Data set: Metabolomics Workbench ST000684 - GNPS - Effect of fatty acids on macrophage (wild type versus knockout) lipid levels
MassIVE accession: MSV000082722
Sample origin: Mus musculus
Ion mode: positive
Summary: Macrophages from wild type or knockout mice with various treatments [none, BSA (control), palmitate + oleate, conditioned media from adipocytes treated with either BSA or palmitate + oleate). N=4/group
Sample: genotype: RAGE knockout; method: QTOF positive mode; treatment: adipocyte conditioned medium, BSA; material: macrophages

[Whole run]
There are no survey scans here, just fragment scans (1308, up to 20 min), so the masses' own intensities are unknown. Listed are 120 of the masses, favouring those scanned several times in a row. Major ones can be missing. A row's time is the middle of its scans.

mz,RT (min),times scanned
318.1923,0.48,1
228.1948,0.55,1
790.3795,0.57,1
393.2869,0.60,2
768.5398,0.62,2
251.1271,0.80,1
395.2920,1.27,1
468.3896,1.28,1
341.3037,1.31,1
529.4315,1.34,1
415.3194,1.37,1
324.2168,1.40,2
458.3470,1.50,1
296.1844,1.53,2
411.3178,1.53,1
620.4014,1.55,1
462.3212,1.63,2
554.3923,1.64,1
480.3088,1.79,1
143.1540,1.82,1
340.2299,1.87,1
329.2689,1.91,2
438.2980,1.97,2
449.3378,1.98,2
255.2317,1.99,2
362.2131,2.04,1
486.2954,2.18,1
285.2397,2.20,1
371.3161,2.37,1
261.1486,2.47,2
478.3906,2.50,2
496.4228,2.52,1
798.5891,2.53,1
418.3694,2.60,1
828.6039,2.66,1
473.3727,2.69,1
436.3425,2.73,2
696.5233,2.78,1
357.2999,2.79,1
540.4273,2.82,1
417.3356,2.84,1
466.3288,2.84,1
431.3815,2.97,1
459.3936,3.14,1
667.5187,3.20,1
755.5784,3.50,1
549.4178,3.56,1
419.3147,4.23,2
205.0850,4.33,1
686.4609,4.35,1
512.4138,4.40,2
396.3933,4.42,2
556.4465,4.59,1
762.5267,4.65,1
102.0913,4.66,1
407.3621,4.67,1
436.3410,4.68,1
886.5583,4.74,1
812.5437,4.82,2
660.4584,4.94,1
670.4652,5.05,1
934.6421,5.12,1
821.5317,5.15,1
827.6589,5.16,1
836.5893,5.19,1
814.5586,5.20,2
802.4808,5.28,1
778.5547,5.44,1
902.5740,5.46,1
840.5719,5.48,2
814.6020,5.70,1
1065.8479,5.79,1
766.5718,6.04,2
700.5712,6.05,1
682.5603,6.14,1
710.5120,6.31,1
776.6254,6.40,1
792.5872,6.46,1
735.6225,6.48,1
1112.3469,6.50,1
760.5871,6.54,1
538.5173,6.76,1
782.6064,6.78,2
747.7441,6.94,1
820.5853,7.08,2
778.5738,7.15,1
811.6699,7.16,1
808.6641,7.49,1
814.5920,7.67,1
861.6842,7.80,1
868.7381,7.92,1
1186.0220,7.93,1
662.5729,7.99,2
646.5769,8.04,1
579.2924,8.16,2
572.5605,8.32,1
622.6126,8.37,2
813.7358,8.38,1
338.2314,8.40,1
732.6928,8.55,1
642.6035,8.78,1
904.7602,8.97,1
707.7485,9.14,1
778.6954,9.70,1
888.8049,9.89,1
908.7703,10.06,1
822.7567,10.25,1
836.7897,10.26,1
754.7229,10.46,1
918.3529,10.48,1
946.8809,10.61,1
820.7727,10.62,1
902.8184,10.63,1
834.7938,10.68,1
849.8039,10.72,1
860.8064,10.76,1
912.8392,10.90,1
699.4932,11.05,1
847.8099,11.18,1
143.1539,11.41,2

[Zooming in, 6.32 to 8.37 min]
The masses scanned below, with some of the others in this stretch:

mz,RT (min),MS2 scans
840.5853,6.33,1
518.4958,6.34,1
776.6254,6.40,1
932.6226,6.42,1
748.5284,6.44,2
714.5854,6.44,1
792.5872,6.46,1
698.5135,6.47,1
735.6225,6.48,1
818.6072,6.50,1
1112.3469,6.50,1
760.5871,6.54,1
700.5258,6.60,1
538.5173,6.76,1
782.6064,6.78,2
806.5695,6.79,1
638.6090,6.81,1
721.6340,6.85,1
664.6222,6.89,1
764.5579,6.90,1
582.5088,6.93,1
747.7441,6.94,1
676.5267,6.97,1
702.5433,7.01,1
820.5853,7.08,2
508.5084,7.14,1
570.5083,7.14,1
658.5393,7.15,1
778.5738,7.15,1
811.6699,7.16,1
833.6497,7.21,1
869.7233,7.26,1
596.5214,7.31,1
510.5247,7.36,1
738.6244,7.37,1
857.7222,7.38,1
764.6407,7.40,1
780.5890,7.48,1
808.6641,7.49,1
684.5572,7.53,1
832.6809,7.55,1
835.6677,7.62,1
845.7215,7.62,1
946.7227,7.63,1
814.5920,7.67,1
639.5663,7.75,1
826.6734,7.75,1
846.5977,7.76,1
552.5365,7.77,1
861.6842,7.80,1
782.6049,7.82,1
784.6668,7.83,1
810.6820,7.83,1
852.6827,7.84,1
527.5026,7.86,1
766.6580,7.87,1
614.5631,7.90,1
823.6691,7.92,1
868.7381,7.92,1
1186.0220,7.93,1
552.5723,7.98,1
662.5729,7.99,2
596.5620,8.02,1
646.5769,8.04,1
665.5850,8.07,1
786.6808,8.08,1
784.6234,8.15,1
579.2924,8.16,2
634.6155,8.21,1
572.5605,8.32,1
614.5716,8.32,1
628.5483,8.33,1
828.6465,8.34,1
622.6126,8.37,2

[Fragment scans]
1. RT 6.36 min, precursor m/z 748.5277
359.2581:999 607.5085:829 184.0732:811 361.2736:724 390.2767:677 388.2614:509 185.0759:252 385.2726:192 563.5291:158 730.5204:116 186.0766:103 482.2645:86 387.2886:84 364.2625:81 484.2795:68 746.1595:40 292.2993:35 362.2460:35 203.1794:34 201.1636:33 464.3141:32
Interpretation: Ion formula C43H75NO7P+; adduct and structure open. Confidence 1.00.
Fragment ions:
m/z 730.5204 C43H73NO6P+ loss of H2O
m/z 607.5085 C41H67O3+ loss of C2H8NO4P
m/z 484.2795 C25H43NO6P+
m/z 482.2645 C25H41NO6P+
m/z 387.2886 C25H39O3+
m/z 361.2736 C23H37O3+
m/z 359.2581 C23H35O3+
m/z 184.0732 C5H15NO4P+

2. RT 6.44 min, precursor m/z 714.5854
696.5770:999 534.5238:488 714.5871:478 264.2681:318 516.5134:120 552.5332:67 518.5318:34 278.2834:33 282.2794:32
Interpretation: HexCer 18:1;O2/17:0, C41H79NO8, [M+H]+; hexosylceramide by its class-specific fragments. Double-bond positions are not determined.
Fragment ions:
m/z 714.5871 C41H80NO8+ precursor
m/z 696.5770 C41H78NO7+ loss of H2O
m/z 552.5332 C35H70NO3+ loss of C6H10O5
m/z 534.5238 C35H68NO2+ loss of C6H12O6
m/z 516.5134 C35H66NO+ loss of C6H14O7
m/z 264.2681 C18H34N+

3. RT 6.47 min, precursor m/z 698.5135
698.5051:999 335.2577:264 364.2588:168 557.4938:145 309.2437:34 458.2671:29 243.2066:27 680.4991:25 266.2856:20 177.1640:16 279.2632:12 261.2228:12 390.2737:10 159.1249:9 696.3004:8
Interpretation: C39H72NO7P, [M+H]+: PE O-34:4 or an isomer (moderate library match). Only the total of carbons and double bonds is known.
Fragment ions:
m/z 698.5051 C39H73NO7P+ precursor
m/z 557.4938 C37H65O3+ loss of C2H8NO4P
m/z 364.2588 C18H39NO4P+
m/z 335.2577 C21H35O3+
m/z 266.2856 C18H36N+

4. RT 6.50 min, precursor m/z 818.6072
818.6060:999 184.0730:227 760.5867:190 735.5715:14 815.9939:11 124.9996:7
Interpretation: [M+H]+ of PC O-40:7, C48H84NO7P (rule-based lipid annotation). Only the total of carbons and double bonds is known.
Fragment ions:
m/z 818.6060 C48H85NO7P+ precursor
m/z 184.0730 C5H15NO4P+

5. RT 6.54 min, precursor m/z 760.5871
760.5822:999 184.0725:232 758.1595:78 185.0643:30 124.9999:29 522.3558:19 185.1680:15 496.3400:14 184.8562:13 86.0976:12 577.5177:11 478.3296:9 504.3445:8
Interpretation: [M+H]+ of PC 34:1, C42H82NO8P (rule-based lipid annotation). Sum composition; the individual chains are not resolved.
Fragment ions:
m/z 760.5822 C42H83NO8P+ precursor
m/z 577.5177 C37H69O4+ loss of C5H14NO4P
m/z 522.3558 C26H53NO7P+
m/z 496.3400 C24H51NO7P+
m/z 184.0725 C5H15NO4P+
m/z 124.9999 C2H6O4P+

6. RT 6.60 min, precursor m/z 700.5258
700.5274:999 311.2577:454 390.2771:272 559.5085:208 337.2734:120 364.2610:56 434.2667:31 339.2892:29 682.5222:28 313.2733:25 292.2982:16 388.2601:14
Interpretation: Ion C39H75NO7P+, likely [M+H]+ of C39H74NO7P; structure open. Confidence 0.96.
Fragment ions:
m/z 700.5274 C39H75NO7P+ precursor
m/z 559.5085 C37H67O3+ loss of C2H8NO4P
m/z 434.2667 C21H41NO6P+
m/z 390.2771 C20H41NO4P+
m/z 339.2892 C21H39O3+
m/z 337.2734 C21H37O3+
m/z 313.2733 C19H37O3+
m/z 311.2577 C19H35O3+

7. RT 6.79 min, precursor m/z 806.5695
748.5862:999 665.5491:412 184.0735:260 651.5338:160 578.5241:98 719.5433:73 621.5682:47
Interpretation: Level 4: C46H81NO8P+.
Fragment ions:
m/z 665.5491 C44H73O4+ loss of C2H8NO4P
m/z 578.5241 C33H73NO4P+
m/z 184.0735 C5H15NO4P+

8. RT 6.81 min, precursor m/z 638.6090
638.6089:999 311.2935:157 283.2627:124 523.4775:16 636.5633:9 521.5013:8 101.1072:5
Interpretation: Ion formula C40H80NO4+; adduct and structure open. Confidence 0.93.
Fragment ions:
m/z 638.6089 C40H80NO4+ precursor
m/z 311.2935 C20H39O2+
m/z 283.2627 C18H35O2+

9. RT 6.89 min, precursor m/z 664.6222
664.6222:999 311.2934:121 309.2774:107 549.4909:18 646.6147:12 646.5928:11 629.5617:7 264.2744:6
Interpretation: Ion C42H82NO4+, likely [M]+ of C42H82NO4; structure open. Confidence 0.85.
Fragment ions:
m/z 664.6222 C42H82NO4+ precursor
m/z 646.6147 C42H80NO3+ loss of H2O
m/z 311.2934 C20H39O2+
m/z 309.2774 C20H37O2+
Structure candidates for C42H82NO4 [M]+, most likely first:
CCCCCCCCC=CCCCCCCCC(=O)OCC[N+](C)(C)CCOC(=O)CCCCCCCCCCCCCCCCC (in silico) (0.14)
not listed (0.86)

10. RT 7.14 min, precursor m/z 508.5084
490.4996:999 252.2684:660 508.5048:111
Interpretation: Ion formula C33H66NO2+; adduct and structure open. Confidence 0.97.
Fragment ions:
m/z 508.5048 C33H66NO2+ precursor
m/z 490.4996 C33H64NO+ loss of H2O
m/z 252.2684 C17H34N+

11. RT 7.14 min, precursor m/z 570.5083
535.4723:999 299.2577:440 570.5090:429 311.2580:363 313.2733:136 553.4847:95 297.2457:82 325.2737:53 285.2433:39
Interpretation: The fragments point to diacylglycerol: DG 15:0_16:1, C34H64O5, [M+NH4]+. Chain lengths come from the fragments; sn-positions and double-bond positions are open.
Fragment ions:
m/z 570.5090 C34H68NO5+ precursor
m/z 553.4847 C34H65O5+ loss of NH3
m/z 535.4723 C34H63O4+ loss of H2O + NH3
m/z 325.2737 C20H37O3+
m/z 313.2733 C19H37O3+
m/z 311.2580 C19H35O3+
m/z 299.2577 C18H35O3+

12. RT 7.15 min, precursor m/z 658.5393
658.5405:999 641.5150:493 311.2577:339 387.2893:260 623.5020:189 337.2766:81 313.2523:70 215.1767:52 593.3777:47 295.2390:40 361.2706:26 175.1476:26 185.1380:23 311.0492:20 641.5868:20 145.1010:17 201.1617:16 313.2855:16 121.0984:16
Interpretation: DG 16:1_22:5, C41H68O5, [M+NH4]+; diacylglycerol by its class-specific fragments. Chain lengths come from the fragments; sn-positions and double-bond positions are open.
Fragment ions:
m/z 658.5405 C41H72NO5+ precursor
m/z 641.5150 C41H69O5+ loss of NH3
m/z 623.5020 C41H67O4+ loss of H2O + NH3
m/z 387.2893 C25H39O3+
m/z 337.2766 C24H35N+•
m/z 313.2523 C22H33O+
m/z 311.2577 C19H35O3+
m/z 175.1476 C13H19+

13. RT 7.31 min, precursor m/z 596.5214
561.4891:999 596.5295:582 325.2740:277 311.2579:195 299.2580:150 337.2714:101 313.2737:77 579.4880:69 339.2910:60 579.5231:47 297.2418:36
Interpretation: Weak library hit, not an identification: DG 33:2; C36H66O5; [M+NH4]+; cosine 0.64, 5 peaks. Candidate ion formulas, none certain: C36H70NO5+ 0.37.

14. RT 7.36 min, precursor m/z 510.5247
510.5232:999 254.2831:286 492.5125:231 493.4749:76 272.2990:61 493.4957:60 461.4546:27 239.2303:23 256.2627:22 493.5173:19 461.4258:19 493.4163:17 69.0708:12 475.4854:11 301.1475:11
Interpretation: Ion C33H68NO2+, likely [M+H]+ of C33H67NO2; structure open. Confidence 0.95.
Fragment ions:
m/z 510.5232 C33H68NO2+ precursor
m/z 493.4957 C33H65O2+ loss of NH3
m/z 492.5125 C33H66NO+ loss of H2O
m/z 256.2627 C16H34NO+
m/z 254.2831 C17H36N+
m/z 69.0708 C5H9+
Structure candidates for C33H67NO2 [M+H]+, most likely first:
N-[(2R)-2-hydroxyheptadecyl]hexadecanamide, CCCCCCCCCCCCCCCC(=O)NCC(O)CCCCCCCCCCCCCCC (0.18)
CCCCCCCCCCCCCCCC(=O)NC(C)C(O)CCCCCCCCCCCCCC (in silico) (0.10)
not listed (0.72)

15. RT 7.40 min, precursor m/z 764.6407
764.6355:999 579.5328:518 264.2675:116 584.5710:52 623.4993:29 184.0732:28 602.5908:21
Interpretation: A weak lead: HexCer 40:2;O2, C46H87NO8, [M+H-H2O]+. This ion alone may not settle the call. Confidence 0.56.
Fragment ions:
m/z 764.6355 C46H86NO7+ precursor
m/z 579.5328 C37H71O4+ loss of C9H15NO3
m/z 264.2675 C18H34N+

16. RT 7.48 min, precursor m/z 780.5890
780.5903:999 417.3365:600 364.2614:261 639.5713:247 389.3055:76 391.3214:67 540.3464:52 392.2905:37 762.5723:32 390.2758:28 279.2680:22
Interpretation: Ion C45H83NO7P+, likely [M+H]+ of C45H82NO7P; structure open. Confidence 0.96. Class: Glycerophospholipids.
Fragment ions:
m/z 780.5903 C45H83NO7P+ precursor
m/z 639.5713 C43H75O3+ loss of C2H8NO4P
m/z 540.3464 C29H51NO6P+
m/z 417.3365 C27H45O3+
m/z 392.2905 C20H43NO4P+
m/z 391.3214 C25H43O3+
m/z 390.2758 C20H41NO4P+
m/z 389.3055 C25H41O3+

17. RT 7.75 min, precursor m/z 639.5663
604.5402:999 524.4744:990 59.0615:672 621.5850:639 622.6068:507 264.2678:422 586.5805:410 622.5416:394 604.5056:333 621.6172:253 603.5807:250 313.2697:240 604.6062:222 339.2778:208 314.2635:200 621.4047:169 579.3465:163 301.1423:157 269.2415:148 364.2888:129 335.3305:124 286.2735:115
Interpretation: Ion formula C38H75N2O5+; adduct and structure open. This ion alone may not settle the call.

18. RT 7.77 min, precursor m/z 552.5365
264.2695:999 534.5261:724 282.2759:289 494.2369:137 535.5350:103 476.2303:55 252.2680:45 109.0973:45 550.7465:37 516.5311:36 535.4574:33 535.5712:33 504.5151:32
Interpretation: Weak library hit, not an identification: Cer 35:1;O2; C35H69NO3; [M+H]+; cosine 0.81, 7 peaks. Candidate ion formulas, none certain: C35H70NO3+ 0.94. The first would be C35H69NO3 as [M+H]+. If C35H70NO3+: fragment formulas: 534.5261 C35H68NO2+, 264.2695 C18H34N+, 252.2680 C17H34N+. Precursor loses H2O to 534.5261.

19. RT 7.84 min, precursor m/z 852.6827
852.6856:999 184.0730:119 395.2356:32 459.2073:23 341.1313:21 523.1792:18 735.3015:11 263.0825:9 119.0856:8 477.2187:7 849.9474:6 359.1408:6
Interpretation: Lipid: PC O-42:4 (C50H94NO7P, [M+H]+).
Fragment ions:
m/z 852.6856 C50H95NO7P+ precursor
m/z 263.0825 C14H16O3P+
m/z 184.0730 C5H15NO4P+
m/z 119.0856 C9H11+

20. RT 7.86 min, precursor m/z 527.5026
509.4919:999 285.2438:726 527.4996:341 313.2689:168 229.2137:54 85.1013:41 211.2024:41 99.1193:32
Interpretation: Ion formula C33H67O4+; adduct and structure open. Confidence 0.98.
Fragment ions:
m/z 527.4996 C33H67O4+ precursor
m/z 509.4919 C33H65O3+ loss of H2O
m/z 285.2438 C17H33O3+
m/z 85.1013 C6H13+

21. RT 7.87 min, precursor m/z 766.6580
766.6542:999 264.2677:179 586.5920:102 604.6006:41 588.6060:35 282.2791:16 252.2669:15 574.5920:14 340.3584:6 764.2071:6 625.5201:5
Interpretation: Ion formula C46H88NO7+; adduct and structure open. Confidence 0.96.
Fragment ions:
m/z 766.6542 C46H88NO7+ precursor
m/z 604.6006 C40H78NO2+ loss of C6H10O5
m/z 588.6060 C40H78NO+ loss of C6H10O6
m/z 586.5920 C40H76NO+ loss of C6H12O6
m/z 574.5920 C39H76NO+ loss of C7H12O6
m/z 282.2791 C18H36NO+
m/z 264.2677 C18H34N+
m/z 252.2669 C17H34N+

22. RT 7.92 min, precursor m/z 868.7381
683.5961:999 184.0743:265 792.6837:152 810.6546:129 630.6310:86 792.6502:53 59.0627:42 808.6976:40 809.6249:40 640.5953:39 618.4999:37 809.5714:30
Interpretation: Ion formula probably C55H98NO6+. Confidence 0.77.
Fragment ions:
m/z 810.6546 C51H88NO6+ loss of C4H10
m/z 792.6837 C52H90NO4+ loss of C3H8O2
m/z 683.5961 C45H79O4+ loss of C10H19NO2

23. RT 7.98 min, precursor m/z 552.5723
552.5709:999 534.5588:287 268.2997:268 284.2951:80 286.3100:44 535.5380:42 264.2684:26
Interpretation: Ion C36H74NO2+, likely [M+H]+ of C36H73NO2; structure open. Confidence 0.98.
Fragment ions:
m/z 552.5709 C36H74NO2+ precursor
m/z 534.5588 C36H72NO+ loss of H2O
m/z 286.3100 C18H40NO+
m/z 284.2951 C18H38NO+
m/z 268.2997 C18H38N+
m/z 264.2684 C18H34N+

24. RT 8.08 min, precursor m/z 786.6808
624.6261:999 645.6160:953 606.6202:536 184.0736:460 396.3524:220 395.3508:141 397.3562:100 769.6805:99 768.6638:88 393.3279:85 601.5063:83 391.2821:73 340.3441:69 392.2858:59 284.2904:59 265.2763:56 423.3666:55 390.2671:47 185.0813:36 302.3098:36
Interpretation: Tentative: HexCer 40:0;O2 (C46H91NO8, [M+H]+). Only the total of carbons and double bonds is known.
Fragment ions:
m/z 645.6160 C43H81O3+
m/z 624.6261 C40H82NO3+ loss of C6H10O5

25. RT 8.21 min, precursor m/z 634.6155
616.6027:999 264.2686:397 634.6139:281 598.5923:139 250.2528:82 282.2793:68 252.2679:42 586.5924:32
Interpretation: The fragments point to ceramide: Cer 18:1;O2/23:1, C41H79NO3, [M+H]+. Double-bond positions are not determined.
Fragment ions:
m/z 634.6139 C41H80NO3+ precursor
m/z 616.6027 C41H78NO2+ loss of H2O
m/z 598.5923 C41H76NO+ loss of 2 H2O
m/z 282.2793 C18H36NO+
m/z 264.2686 C18H34N+
m/z 252.2679 C17H34N+
m/z 250.2528 C17H32N+

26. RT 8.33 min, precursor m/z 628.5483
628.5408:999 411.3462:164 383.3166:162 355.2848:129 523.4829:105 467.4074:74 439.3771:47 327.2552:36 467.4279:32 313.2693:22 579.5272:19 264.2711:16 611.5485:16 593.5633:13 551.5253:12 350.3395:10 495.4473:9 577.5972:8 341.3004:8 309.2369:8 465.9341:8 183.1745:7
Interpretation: Formula only (level 4): ion C37H74NO6+; adduct uncertain.
Fragment ions:
m/z 467.4074 C29H55O4+ loss of C8H19NO2
m/z 439.3771 C27H51O4+ loss of C10H23NO2
m/z 411.3462 C25H47O4+
m/z 383.3166 C23H43O4+
m/z 355.2848 C21H39O4+
m/z 350.3395 C23H44NO+
m/z 327.2552 C22H33NO+•
m/z 183.1745 C12H23O+

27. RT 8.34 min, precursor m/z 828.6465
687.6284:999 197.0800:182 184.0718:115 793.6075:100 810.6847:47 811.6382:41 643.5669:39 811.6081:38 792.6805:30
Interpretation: Ion formula C47H91NO8P+; adduct and structure open. Confidence 1.00.
Fragment ions:
m/z 793.6075 C47H86O7P+ loss of H2O + NH3
m/z 687.6284 C45H83O4+ loss of C2H8NO4P
m/z 197.0800 C10H13O4+

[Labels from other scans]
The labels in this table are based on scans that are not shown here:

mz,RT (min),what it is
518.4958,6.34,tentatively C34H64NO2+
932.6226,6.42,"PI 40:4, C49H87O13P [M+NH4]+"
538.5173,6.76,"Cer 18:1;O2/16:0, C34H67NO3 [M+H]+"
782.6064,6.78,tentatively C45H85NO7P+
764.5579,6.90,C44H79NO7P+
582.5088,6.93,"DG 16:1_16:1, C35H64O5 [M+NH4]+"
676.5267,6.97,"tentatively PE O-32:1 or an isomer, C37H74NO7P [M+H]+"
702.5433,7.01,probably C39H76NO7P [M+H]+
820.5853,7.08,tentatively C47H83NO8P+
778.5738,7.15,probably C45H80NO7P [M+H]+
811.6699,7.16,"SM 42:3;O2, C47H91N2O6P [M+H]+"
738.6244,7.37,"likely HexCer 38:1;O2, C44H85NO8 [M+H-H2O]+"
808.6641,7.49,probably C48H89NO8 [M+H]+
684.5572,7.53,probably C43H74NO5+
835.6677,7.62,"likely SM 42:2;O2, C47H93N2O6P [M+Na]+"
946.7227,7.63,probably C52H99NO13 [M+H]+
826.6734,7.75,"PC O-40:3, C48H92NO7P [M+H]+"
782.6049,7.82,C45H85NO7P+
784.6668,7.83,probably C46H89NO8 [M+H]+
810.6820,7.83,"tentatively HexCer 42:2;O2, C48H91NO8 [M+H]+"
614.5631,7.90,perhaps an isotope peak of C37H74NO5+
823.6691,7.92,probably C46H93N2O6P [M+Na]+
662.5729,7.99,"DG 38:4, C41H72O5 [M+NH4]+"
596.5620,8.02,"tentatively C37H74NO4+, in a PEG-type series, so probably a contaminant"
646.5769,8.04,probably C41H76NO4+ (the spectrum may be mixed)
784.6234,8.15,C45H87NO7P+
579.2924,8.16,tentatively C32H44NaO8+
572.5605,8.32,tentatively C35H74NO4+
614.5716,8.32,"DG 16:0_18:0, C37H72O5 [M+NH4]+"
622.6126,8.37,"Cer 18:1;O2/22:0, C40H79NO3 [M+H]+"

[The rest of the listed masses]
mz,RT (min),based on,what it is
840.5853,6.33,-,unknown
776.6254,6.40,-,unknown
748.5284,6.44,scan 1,C43H75NO7P+
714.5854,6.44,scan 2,"HexCer 18:1;O2/17:0, C41H79NO8 [M+H]+"
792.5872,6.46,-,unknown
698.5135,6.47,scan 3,"tentatively PE O-34:4 or an isomer, C39H72NO7P [M+H]+"
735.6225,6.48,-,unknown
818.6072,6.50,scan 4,"PC O-40:7, C48H84NO7P [M+H]+"
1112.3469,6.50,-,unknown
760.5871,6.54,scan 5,"PC 34:1, C42H82NO8P [M+H]+"
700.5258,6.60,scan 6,probably C39H74NO7P [M+H]+
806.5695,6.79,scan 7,C46H81NO8P+
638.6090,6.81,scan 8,C40H80NO4+
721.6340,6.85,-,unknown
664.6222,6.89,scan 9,probably C42H82NO4 [M]+
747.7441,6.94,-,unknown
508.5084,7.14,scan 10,"C33H66NO2+, in a PEG-type series, so probably a contaminant"
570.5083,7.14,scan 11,"DG 15:0_16:1, C34H64O5 [M+NH4]+"
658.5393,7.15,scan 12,"DG 16:1_22:5, C41H68O5 [M+NH4]+"
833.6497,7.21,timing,probably [M+Na]+ of the molecule that gives 811.6699 (SM 42:3;O2)
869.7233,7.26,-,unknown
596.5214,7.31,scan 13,unknown
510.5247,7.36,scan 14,probably C33H67NO2 [M+H]+
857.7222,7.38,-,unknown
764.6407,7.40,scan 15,"tentatively HexCer 40:2;O2, C46H87NO8 [M+H-H2O]+"
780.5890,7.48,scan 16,probably C45H82NO7P [M+H]+
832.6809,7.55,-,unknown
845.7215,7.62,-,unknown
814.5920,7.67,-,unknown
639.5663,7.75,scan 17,probably C38H75N2O5+
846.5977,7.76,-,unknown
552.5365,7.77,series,"likely an ethoxylated polymer, in a series 44.026 Da apart in neutral mass"
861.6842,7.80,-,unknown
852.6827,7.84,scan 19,"PC O-42:4, C50H94NO7P [M+H]+"
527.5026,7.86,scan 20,C33H67O4+
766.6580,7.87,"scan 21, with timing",probably [M+H-H2O]+ of the molecule that gives 784.6668 (C46H89NO8)
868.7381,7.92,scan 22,tentatively C55H98NO6+
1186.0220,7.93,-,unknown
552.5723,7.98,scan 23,probably C36H73NO2 [M+H]+
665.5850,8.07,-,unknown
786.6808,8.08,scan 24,"tentatively HexCer 40:0;O2 or an isomer, C46H91NO8 [M+H]+"
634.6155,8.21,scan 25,"Cer 18:1;O2/23:1, C41H79NO3 [M+H]+"
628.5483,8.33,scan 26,C37H74NO6+
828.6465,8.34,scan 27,C47H91NO8P+

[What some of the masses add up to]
- At 7.16 min, 2 masses probably come from one molecule, SM 42:3;O2 (C47H91N2O6P): 811.6699 [M+H]+ and 833.6497 [M+Na]+.
- At 7.83 min, 2 masses probably come from one molecule, C46H89NO8: 784.6668 [M+H]+ and 766.6580 [M+H-H2O]+.